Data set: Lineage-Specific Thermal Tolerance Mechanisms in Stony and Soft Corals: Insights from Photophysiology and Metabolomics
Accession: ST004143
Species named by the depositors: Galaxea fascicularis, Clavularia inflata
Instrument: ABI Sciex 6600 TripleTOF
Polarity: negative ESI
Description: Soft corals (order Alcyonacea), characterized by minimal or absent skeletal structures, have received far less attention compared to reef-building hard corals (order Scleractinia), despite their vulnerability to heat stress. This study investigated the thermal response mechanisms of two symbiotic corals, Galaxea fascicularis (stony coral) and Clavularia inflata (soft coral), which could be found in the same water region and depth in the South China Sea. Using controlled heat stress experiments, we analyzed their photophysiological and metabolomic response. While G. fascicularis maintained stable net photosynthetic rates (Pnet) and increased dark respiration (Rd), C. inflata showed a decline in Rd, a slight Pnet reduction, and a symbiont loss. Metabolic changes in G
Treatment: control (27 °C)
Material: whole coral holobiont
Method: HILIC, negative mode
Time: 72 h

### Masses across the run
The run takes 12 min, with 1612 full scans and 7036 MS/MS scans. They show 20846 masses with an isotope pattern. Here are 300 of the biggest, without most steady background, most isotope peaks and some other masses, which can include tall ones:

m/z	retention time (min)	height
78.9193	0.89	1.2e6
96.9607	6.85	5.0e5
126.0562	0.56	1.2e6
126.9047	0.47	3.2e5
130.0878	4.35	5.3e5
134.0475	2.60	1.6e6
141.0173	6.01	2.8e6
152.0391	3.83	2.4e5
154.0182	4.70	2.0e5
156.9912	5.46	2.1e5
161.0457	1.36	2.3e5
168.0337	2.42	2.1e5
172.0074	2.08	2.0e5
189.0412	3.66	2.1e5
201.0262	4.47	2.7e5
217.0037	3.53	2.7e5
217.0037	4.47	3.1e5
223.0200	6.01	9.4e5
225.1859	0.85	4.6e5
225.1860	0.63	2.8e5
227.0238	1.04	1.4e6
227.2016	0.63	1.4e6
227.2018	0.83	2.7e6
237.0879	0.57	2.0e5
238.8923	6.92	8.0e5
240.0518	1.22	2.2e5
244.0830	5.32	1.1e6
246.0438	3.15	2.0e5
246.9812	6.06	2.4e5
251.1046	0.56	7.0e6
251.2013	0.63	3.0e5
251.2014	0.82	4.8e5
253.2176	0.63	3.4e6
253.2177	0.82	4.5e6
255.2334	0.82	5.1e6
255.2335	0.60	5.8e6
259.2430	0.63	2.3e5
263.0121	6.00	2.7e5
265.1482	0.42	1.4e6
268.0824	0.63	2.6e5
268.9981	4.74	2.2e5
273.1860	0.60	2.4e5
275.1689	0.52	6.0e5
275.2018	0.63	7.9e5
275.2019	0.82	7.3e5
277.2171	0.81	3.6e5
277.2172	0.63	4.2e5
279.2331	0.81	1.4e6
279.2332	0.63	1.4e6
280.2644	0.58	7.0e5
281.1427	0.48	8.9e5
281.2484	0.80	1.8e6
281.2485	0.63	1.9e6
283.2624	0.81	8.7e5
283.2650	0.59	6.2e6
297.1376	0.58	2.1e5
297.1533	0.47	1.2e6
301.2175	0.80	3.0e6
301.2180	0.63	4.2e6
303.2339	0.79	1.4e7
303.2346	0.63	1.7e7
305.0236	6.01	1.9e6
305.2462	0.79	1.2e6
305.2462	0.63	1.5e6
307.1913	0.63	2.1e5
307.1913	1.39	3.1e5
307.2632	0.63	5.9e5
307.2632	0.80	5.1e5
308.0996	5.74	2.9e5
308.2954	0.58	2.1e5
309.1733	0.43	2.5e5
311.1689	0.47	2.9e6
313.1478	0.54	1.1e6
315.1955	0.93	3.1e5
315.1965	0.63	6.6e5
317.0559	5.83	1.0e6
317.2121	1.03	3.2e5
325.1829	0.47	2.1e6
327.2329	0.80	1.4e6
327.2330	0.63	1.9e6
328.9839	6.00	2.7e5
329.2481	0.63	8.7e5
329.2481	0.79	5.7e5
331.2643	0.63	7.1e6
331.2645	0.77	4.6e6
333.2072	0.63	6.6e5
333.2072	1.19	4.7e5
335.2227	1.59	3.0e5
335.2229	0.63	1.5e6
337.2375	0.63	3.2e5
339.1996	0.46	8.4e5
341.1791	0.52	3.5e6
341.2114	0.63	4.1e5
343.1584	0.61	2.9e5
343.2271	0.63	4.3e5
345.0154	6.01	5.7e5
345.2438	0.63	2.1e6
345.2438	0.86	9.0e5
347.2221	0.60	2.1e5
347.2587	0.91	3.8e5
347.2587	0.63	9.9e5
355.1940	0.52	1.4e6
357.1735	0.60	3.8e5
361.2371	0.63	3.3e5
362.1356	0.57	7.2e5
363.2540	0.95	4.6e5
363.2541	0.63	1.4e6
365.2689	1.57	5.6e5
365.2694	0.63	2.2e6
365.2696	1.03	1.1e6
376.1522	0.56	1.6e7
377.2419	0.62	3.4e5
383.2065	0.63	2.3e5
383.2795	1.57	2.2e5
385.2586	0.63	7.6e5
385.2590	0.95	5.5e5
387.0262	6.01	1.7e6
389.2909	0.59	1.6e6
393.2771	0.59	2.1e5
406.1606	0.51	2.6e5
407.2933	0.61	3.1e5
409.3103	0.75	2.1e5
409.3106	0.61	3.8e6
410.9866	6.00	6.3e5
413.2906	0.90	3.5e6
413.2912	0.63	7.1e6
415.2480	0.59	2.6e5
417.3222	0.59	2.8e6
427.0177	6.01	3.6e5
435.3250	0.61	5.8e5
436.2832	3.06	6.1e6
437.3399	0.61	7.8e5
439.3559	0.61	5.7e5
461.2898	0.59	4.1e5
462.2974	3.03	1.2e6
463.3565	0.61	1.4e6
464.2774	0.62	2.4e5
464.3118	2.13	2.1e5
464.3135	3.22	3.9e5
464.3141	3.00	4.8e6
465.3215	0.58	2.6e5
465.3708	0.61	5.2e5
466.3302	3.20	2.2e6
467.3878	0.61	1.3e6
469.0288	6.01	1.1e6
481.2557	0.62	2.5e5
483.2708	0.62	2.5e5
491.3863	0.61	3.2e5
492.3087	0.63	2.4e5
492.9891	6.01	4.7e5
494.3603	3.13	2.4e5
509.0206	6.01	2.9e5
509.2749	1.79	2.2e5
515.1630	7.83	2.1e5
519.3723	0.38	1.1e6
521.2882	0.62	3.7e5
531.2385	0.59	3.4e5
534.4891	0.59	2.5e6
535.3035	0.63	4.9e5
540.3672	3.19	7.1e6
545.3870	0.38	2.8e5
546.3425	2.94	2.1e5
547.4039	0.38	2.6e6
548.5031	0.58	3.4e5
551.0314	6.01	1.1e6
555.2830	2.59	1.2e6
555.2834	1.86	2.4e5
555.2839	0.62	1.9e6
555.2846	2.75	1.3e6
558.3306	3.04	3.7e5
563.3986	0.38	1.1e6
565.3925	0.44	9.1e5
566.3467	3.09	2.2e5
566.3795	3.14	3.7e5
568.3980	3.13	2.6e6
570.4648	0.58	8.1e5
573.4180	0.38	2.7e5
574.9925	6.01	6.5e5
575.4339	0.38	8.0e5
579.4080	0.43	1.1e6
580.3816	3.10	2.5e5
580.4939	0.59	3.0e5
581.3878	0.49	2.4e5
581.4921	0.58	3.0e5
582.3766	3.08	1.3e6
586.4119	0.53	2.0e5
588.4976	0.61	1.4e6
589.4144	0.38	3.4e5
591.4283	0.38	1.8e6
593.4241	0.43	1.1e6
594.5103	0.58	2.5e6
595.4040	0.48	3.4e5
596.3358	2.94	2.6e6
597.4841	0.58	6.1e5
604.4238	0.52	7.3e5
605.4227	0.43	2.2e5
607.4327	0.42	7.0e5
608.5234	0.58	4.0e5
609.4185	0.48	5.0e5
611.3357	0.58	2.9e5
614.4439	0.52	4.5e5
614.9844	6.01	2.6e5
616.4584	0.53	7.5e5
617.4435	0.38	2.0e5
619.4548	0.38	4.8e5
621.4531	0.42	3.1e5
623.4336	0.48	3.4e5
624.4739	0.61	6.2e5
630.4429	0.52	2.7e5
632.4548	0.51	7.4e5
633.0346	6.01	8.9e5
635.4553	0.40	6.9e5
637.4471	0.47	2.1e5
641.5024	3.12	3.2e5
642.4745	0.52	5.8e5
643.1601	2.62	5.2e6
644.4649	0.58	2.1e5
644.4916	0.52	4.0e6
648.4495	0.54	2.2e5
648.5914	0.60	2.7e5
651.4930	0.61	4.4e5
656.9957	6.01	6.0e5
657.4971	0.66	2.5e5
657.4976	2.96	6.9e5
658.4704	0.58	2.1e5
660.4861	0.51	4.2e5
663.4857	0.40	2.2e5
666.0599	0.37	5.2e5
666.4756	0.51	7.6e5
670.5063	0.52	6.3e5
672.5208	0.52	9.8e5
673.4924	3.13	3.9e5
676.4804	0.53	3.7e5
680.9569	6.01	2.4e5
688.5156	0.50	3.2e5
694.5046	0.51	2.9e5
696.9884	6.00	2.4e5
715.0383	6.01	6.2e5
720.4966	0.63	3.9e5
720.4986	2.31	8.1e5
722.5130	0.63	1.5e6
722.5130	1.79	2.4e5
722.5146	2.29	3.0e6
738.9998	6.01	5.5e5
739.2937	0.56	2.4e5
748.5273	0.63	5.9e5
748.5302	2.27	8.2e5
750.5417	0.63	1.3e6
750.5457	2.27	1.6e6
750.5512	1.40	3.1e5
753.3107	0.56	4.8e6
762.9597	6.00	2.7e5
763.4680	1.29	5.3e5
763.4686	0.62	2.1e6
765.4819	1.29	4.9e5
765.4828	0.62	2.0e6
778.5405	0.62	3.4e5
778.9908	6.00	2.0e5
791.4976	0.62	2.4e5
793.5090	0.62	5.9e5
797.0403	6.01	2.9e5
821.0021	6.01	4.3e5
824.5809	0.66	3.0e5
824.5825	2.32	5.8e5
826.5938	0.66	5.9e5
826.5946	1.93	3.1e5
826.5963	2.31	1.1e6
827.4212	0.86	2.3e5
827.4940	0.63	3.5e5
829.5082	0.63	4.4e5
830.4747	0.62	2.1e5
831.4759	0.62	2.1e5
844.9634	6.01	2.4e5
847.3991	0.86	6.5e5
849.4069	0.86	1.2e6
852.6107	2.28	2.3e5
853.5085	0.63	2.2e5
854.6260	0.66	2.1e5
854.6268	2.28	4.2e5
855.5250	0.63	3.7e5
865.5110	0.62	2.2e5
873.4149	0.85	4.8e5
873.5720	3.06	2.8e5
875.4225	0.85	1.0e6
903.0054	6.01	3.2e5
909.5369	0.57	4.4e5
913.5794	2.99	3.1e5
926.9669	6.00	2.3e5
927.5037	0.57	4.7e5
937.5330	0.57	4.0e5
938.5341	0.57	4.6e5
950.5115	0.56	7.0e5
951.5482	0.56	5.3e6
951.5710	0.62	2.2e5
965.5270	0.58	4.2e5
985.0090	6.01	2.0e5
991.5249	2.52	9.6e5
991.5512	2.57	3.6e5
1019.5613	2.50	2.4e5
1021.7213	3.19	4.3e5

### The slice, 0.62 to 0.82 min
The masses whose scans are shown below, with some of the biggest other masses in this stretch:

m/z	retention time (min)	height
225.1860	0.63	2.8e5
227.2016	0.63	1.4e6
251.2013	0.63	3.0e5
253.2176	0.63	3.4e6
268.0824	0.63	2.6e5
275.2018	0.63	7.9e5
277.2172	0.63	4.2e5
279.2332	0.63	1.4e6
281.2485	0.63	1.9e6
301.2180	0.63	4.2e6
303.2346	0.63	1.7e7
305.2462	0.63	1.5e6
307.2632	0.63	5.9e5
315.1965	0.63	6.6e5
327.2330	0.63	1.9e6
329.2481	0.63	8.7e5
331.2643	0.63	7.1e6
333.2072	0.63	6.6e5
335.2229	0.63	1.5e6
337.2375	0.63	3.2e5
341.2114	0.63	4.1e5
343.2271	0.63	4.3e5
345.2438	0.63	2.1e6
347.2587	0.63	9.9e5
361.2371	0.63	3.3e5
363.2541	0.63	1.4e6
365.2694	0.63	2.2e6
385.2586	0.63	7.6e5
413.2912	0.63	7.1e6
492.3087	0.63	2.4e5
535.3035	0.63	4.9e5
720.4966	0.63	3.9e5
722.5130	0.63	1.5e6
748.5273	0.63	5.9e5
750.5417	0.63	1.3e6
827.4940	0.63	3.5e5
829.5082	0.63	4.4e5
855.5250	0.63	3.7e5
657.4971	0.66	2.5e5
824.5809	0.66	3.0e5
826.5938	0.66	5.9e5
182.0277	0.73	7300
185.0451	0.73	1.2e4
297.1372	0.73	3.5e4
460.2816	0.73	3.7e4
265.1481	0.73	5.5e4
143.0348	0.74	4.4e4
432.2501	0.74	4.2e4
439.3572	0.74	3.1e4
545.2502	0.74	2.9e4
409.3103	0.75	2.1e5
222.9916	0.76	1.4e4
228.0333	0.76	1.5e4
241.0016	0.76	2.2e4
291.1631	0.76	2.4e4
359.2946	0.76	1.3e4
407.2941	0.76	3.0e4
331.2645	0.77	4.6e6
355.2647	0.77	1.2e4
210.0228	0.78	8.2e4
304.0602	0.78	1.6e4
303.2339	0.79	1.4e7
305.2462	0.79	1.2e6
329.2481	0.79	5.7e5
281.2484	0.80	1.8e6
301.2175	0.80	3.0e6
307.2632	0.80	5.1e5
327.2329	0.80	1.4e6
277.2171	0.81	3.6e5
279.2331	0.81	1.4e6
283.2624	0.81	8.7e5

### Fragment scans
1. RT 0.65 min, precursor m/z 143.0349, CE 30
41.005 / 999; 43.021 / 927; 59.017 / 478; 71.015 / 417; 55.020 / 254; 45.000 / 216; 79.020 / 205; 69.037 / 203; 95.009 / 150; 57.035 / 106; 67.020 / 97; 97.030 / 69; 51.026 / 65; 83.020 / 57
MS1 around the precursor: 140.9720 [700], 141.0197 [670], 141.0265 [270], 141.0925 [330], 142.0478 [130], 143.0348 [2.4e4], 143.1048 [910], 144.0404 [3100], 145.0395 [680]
Ion formula C6H7O4-; adduct and structure open. This ion alone may not settle the call. Some main peaks are unassigned, so the spectrum may be mixed.

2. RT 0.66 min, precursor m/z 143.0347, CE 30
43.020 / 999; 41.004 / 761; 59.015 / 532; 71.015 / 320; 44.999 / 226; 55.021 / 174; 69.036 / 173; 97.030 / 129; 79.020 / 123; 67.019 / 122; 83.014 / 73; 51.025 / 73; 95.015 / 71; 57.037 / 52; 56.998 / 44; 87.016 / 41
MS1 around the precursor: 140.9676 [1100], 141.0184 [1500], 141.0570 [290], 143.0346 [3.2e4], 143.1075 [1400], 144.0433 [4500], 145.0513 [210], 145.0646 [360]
Ion formula C6H7O4-; adduct and structure open. This ion alone may not settle the call.

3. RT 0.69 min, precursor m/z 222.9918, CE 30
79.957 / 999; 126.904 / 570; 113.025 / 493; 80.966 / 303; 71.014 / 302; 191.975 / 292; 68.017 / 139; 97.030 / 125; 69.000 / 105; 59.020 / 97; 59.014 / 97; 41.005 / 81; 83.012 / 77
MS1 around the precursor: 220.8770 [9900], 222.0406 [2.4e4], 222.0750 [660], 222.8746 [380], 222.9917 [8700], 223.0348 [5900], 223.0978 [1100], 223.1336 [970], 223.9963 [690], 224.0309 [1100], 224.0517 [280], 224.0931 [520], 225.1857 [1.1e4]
Likely formula C6H8O7S ([M-H]-, ion C6H7O7S-). A better scan would help confirm this. Estimated probability 0.74.
Possible structures for C6H8O7S [M-H]- (probability):
  4-ethenoxy-4-oxo-3-sulfobutanoic acid, C=COC(=O)C(CC(=O)O)S(=O)(=O)O: 0.16
  4-ethenoxy-4-oxo-2-sulfobutanoic acid, C=COC(=O)CC(C(=O)O)S(=O)(=O)O: 0.04
  other: 0.80
Peak formulas, by exact mass:
  113.025 C5H5O3-
  97.030 C5H5O2-
  80.966 HO3S-
  71.014 C3H3O2-
  59.014 C2H3O2-

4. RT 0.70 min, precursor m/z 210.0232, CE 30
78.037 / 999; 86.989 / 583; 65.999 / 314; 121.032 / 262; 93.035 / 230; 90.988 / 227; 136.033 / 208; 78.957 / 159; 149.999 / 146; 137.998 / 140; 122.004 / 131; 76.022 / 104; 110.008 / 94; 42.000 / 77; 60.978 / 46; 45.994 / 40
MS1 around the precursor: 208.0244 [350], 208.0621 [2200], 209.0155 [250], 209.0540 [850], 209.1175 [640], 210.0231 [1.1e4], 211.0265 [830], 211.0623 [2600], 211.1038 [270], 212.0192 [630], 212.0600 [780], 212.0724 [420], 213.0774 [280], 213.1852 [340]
Ion formula probably C9H8NO3S-. A better scan would help confirm this. Some main peaks are unassigned, so the spectrum may be mixed.

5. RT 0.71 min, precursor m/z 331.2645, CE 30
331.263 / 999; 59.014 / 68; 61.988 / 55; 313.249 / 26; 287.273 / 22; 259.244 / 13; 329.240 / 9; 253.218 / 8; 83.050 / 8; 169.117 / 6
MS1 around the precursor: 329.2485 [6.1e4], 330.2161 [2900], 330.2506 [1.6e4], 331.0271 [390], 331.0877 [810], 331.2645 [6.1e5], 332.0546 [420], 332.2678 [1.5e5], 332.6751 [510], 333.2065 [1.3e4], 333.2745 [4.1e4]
Ion formula C22H35O2-; adduct and structure open. Estimated probability 1.00. Class: Fatty Acyls.
Peak formulas, by exact mass:
  331.263 precursor
  287.273 C21H35-
  259.244 C19H31-
  253.218 C16H29O2-
  83.050 C5H7O-
  59.014 C2H3O2-

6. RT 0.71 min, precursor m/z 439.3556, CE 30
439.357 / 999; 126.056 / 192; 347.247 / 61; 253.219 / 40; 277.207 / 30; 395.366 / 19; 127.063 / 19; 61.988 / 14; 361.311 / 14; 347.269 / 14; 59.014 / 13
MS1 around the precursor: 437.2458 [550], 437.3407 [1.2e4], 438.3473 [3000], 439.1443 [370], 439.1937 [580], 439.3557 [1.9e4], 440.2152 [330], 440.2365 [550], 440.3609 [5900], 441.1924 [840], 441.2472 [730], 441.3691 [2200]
Precursor loses CO2 to 395.366. Small ions: 126.056 C6H8NO2-, 59.014 C2H3O2-. Candidate ion formulas, none certain: C25H47N2O4-, score 0.15.

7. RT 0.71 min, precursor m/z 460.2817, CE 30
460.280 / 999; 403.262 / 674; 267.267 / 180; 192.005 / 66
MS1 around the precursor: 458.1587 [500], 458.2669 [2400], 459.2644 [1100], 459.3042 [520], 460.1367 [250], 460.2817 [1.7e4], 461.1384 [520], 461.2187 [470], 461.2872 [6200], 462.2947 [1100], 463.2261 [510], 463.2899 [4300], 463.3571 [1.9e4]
Candidate ion formulas, none certain: C25H38N3O5-, score 0.31.

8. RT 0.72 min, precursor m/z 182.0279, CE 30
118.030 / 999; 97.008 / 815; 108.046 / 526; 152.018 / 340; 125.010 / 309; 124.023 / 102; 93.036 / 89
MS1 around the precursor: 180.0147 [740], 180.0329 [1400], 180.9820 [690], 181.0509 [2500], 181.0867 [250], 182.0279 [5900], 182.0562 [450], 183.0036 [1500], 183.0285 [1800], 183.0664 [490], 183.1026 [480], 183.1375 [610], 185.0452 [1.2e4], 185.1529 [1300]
Precursor loses CH2O to 152.018. Small ions: 108.046 C6H6NO-.

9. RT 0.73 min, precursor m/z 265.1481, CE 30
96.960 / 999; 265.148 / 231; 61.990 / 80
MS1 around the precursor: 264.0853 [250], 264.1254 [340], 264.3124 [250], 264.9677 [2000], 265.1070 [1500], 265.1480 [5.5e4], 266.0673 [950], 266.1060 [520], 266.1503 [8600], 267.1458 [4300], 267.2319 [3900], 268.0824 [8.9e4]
Likely Dodecyl sulfate, CCCCCCCCCCCCOS(=O)(=O)O or a close isomer (C12H26O4S, [M-H]-). Estimated probability 0.90. Class: Organic sulfuric acids and derivatives.
Peak formulas, by exact mass:
  265.148 precursor
  96.960 HO4S-

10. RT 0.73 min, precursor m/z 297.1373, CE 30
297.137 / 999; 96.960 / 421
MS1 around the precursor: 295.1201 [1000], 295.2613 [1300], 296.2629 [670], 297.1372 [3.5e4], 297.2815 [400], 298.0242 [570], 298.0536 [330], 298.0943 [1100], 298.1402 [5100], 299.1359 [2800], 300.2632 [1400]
Likely formula C12H26O6S ([M-H]-, ion C12H25O6S-). Estimated probability 0.91. Class: Organic sulfuric acids and derivatives.
Peak formulas, by exact mass:
  297.137 precursor
  96.960 HO4S-

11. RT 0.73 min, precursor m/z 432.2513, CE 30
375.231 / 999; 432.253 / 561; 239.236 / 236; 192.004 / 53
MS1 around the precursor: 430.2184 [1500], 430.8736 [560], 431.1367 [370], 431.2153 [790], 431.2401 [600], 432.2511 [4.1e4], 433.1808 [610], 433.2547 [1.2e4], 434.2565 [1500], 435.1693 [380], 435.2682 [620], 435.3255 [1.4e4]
Likely formula C21H40NO6P ([M-H]-, ion C21H39NO6P-). Estimated probability 0.72.
Possible structures for C21H40NO6P [M-H]- (probability):
  CCCCCCCCCCCCCCC=COCC(O)COP(=O)(O)OCC#N (in silico): 0.14
  other: 0.86
Peak formulas, by exact mass:
  432.253 precursor
  375.231 C19H36O5P-

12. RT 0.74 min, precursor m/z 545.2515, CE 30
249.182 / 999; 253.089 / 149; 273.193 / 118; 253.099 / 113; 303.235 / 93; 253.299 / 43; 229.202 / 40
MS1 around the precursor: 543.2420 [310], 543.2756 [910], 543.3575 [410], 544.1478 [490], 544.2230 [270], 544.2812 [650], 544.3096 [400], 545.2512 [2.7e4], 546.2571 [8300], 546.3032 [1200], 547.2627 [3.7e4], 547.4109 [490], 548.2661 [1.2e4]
Ion formula probably C27H42ClO9-. This ion alone may not settle the call. Some main peaks are unassigned, so the spectrum may be mixed.

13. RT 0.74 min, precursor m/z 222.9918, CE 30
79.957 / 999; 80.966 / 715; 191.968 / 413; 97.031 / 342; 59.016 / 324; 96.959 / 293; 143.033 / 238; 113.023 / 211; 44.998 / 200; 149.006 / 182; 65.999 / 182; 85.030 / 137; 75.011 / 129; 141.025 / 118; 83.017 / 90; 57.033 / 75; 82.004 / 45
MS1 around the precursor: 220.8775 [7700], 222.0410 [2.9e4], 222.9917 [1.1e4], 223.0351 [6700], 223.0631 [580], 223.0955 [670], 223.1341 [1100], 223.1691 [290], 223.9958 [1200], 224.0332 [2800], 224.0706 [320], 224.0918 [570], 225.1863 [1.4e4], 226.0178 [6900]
Ion formula C6H7O7S-; adduct and structure open. Estimated probability 0.94.
Peak formulas, by exact mass:
  96.959 HO4S-
  85.030 C4H5O2-
  80.966 HO3S-
  44.998 CHO2-

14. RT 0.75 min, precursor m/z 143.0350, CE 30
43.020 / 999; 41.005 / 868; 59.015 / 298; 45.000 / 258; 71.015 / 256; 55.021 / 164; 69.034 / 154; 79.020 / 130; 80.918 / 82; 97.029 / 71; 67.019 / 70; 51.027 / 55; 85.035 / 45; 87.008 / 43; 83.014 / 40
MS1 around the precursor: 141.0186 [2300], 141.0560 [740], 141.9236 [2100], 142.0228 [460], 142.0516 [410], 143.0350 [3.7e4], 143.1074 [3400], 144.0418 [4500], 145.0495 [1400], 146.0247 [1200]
Ion formula C6H7O4-; adduct and structure open. This ion alone may not settle the call.

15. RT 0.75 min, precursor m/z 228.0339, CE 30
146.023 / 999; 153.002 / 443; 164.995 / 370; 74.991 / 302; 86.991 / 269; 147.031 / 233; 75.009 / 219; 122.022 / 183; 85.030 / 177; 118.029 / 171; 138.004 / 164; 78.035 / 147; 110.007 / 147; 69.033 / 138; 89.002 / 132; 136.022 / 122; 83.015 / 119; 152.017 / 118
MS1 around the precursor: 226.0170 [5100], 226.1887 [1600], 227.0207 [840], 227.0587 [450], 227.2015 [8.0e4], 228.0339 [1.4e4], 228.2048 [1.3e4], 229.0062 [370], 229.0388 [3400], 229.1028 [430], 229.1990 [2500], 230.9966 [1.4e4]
Ion formula C9H10NO4S-; adduct and structure open. A better scan would help confirm this. Estimated probability 0.94.
Peak formulas, by exact mass:
  153.002 C7H5O2S-
  152.017 C7H6NOS-
  136.022 C7H6NS-
  118.029 C7H4NO-
  110.007 C5H4NS-
  86.991 C3H3OS-
  85.030 C4H5O2-
  83.015 C4H3O2-
  78.035 C5H4N-
  75.009 C2H3O3-
  74.991 C2H3OS-

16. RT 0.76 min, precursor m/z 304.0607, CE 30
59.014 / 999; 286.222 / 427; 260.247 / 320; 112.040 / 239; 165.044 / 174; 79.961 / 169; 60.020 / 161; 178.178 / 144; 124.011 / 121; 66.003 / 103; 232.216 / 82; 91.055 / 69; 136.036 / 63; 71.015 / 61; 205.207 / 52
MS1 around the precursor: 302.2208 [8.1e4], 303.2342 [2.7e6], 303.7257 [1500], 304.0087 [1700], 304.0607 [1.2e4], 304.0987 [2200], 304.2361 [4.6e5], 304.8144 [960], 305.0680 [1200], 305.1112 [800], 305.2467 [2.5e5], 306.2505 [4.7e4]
Small ions: 112.040 C5H6NO2-, 91.055 C7H7-, 59.014 C2H3O2-. The spectrum may be mixed.

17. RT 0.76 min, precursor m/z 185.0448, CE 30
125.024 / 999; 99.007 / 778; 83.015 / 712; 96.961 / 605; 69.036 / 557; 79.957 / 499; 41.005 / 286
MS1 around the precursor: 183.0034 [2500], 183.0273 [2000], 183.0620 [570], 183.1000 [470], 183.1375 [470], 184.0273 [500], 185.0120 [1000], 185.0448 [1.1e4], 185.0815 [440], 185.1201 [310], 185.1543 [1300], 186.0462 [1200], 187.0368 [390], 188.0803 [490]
Ion formula C8H9O5-; adduct and structure open. A better scan would help confirm this.

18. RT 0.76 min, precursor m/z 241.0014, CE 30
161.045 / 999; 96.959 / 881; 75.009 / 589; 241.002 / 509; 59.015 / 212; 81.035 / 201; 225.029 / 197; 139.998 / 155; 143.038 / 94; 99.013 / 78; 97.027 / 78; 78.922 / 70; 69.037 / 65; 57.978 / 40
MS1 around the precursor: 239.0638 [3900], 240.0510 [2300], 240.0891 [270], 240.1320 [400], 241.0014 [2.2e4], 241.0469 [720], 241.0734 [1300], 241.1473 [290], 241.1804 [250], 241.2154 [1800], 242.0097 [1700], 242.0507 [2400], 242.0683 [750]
Precursor loses SO3 to 161.045. Small ions: 81.035 C5H5O-, 75.009 C2H3O3-. Candidate ion formulas, none certain: C6H9O8S-, score 0.13.

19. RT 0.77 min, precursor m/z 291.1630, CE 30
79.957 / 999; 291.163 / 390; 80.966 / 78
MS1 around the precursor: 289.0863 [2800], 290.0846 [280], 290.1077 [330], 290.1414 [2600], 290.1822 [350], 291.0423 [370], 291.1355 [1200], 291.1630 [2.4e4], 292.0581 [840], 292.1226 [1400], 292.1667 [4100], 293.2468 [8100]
Likely formula C14H28O4S ([M-H]-, ion C14H27O4S-). A better scan would help confirm this. Estimated probability 0.92.
Peak formulas, by exact mass:
  291.163 precursor
  80.966 HO3S-

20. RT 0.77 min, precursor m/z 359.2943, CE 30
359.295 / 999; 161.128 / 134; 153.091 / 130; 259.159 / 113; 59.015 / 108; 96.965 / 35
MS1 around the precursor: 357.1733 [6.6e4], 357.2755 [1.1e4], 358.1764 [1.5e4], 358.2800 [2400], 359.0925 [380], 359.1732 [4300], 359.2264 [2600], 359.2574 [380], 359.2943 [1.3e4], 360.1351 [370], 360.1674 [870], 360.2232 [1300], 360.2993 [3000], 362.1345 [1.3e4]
Ion formula probably C22H40NaO2-. This ion alone may not settle the call.

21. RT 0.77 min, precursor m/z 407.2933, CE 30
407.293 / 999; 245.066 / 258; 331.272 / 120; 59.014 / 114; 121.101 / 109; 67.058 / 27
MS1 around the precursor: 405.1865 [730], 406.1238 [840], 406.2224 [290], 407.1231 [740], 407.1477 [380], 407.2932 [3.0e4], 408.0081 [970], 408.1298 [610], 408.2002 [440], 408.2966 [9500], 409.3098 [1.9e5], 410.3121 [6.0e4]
Ion formula probably C28H39O2-. A better scan would help confirm this.

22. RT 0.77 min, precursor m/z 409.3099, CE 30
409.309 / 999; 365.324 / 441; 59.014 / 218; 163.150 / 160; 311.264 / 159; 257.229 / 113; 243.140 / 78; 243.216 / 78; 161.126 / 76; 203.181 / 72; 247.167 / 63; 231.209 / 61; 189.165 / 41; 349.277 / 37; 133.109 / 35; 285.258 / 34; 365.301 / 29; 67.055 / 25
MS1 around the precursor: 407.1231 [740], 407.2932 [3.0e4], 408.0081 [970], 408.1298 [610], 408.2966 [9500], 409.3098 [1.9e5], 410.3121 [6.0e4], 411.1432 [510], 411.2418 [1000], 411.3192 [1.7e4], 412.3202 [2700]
Ion formula probably C28H41O2-.

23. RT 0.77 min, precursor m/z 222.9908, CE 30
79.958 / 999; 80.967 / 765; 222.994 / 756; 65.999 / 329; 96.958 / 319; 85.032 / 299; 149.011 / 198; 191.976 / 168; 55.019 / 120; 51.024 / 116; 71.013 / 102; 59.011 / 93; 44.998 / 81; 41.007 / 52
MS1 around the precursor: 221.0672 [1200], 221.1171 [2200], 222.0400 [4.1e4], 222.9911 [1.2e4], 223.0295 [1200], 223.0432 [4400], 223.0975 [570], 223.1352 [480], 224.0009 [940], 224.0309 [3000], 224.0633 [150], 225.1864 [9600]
Small ions: 71.013 C3H3O2-, 55.019 C3H3O-, 51.024 C4H3-.

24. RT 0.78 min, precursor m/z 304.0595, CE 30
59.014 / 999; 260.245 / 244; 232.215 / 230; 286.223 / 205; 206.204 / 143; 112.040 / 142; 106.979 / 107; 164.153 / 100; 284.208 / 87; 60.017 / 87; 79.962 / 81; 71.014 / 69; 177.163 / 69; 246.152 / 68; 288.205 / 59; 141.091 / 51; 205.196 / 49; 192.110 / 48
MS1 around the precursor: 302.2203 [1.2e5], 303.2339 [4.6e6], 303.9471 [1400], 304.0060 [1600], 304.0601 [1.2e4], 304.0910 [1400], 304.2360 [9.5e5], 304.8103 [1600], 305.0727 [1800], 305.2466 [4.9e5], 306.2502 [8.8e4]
Small ions: 112.040 C5H6NO2-, 71.014 C3H3O2-, 59.014 C2H3O2-. Candidate ion formulas, none certain: C11H15NO7P-, score 0.17. The spectrum may be mixed.

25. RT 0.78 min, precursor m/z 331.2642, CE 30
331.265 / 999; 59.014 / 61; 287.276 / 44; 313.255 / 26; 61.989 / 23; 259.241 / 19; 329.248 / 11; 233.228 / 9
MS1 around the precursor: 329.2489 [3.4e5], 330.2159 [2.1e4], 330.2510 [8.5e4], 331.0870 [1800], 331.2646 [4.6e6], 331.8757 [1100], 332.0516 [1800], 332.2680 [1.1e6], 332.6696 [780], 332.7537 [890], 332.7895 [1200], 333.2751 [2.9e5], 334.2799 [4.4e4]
Ion formula C22H35O2-; adduct and structure open. Estimated probability 1.00. Class: Fatty Acyls.
Peak formulas, by exact mass:
  331.265 precursor
  313.255 C22H33O-
  287.276 C21H35-
  233.228 C17H29-
  59.014 C2H3O2-

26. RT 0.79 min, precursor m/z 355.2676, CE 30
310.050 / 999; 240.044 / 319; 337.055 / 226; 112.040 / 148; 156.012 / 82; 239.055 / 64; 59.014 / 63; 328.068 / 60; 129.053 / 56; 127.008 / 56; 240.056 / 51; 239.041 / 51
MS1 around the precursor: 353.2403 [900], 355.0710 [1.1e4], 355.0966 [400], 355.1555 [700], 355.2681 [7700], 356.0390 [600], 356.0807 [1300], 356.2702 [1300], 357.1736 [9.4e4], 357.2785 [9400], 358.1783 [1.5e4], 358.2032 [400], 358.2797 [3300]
Small ions: 112.040 C5H6NO2-, 59.014 C2H3O2-. The spectrum may be mixed.

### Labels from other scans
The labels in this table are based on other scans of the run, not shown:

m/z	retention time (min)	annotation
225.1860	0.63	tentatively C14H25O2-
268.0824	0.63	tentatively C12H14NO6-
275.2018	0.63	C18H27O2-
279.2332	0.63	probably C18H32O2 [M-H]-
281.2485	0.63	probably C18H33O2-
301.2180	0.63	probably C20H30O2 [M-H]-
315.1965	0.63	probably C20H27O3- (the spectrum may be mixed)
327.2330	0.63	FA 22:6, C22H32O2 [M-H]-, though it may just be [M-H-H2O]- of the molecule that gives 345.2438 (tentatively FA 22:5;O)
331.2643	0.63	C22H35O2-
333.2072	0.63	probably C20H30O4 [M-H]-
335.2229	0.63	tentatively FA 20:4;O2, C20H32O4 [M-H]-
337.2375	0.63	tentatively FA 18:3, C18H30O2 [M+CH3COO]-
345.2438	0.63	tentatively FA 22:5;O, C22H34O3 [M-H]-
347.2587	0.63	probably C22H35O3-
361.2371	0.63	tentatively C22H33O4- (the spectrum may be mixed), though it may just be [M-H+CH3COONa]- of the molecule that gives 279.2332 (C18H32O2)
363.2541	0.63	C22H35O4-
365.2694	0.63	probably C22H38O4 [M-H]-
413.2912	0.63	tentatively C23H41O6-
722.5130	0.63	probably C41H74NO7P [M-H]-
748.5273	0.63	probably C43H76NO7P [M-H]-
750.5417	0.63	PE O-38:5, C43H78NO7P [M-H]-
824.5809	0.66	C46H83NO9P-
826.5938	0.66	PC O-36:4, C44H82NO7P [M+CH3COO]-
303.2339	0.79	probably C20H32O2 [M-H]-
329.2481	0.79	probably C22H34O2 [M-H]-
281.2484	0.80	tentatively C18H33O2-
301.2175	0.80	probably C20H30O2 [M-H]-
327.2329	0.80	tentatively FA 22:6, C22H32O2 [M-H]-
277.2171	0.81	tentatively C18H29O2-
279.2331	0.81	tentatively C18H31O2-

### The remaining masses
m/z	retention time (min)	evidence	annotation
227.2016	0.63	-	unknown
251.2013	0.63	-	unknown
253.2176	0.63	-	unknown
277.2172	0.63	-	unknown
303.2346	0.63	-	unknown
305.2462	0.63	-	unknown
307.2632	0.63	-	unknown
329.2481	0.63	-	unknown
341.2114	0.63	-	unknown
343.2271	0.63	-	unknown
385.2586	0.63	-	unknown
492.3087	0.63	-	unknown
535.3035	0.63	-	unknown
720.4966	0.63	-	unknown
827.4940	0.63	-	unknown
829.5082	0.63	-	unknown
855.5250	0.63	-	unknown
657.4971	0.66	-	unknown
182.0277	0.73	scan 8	unknown
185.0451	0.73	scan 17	probably C8H9O5-
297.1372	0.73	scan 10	probably C12H26O6S [M-H]-
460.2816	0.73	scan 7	unknown
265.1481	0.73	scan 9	likely Dodecyl sulfate or an isomer, C12H26O4S [M-H]-, usually a lab contaminant
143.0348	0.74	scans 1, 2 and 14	probably C6H7O4- (the spectrum may be mixed)
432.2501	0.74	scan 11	probably C21H40NO6P [M-H]-
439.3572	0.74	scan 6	unknown
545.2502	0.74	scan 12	tentatively C27H42ClO9- (the spectrum may be mixed)
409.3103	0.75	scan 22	tentatively C28H41O2-
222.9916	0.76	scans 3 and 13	probably C6H8O7S [M-H]-
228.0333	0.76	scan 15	probably C9H10NO4S-
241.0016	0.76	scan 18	unknown
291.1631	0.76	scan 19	probably C14H28O4S [M-H]-
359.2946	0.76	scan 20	tentatively C22H40NaO2-
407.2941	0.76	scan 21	tentatively C28H39O2-
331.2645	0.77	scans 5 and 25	C22H35O2-
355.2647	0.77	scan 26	unknown
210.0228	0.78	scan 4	tentatively C9H8NO3S- (the spectrum may be mixed)
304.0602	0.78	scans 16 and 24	unknown
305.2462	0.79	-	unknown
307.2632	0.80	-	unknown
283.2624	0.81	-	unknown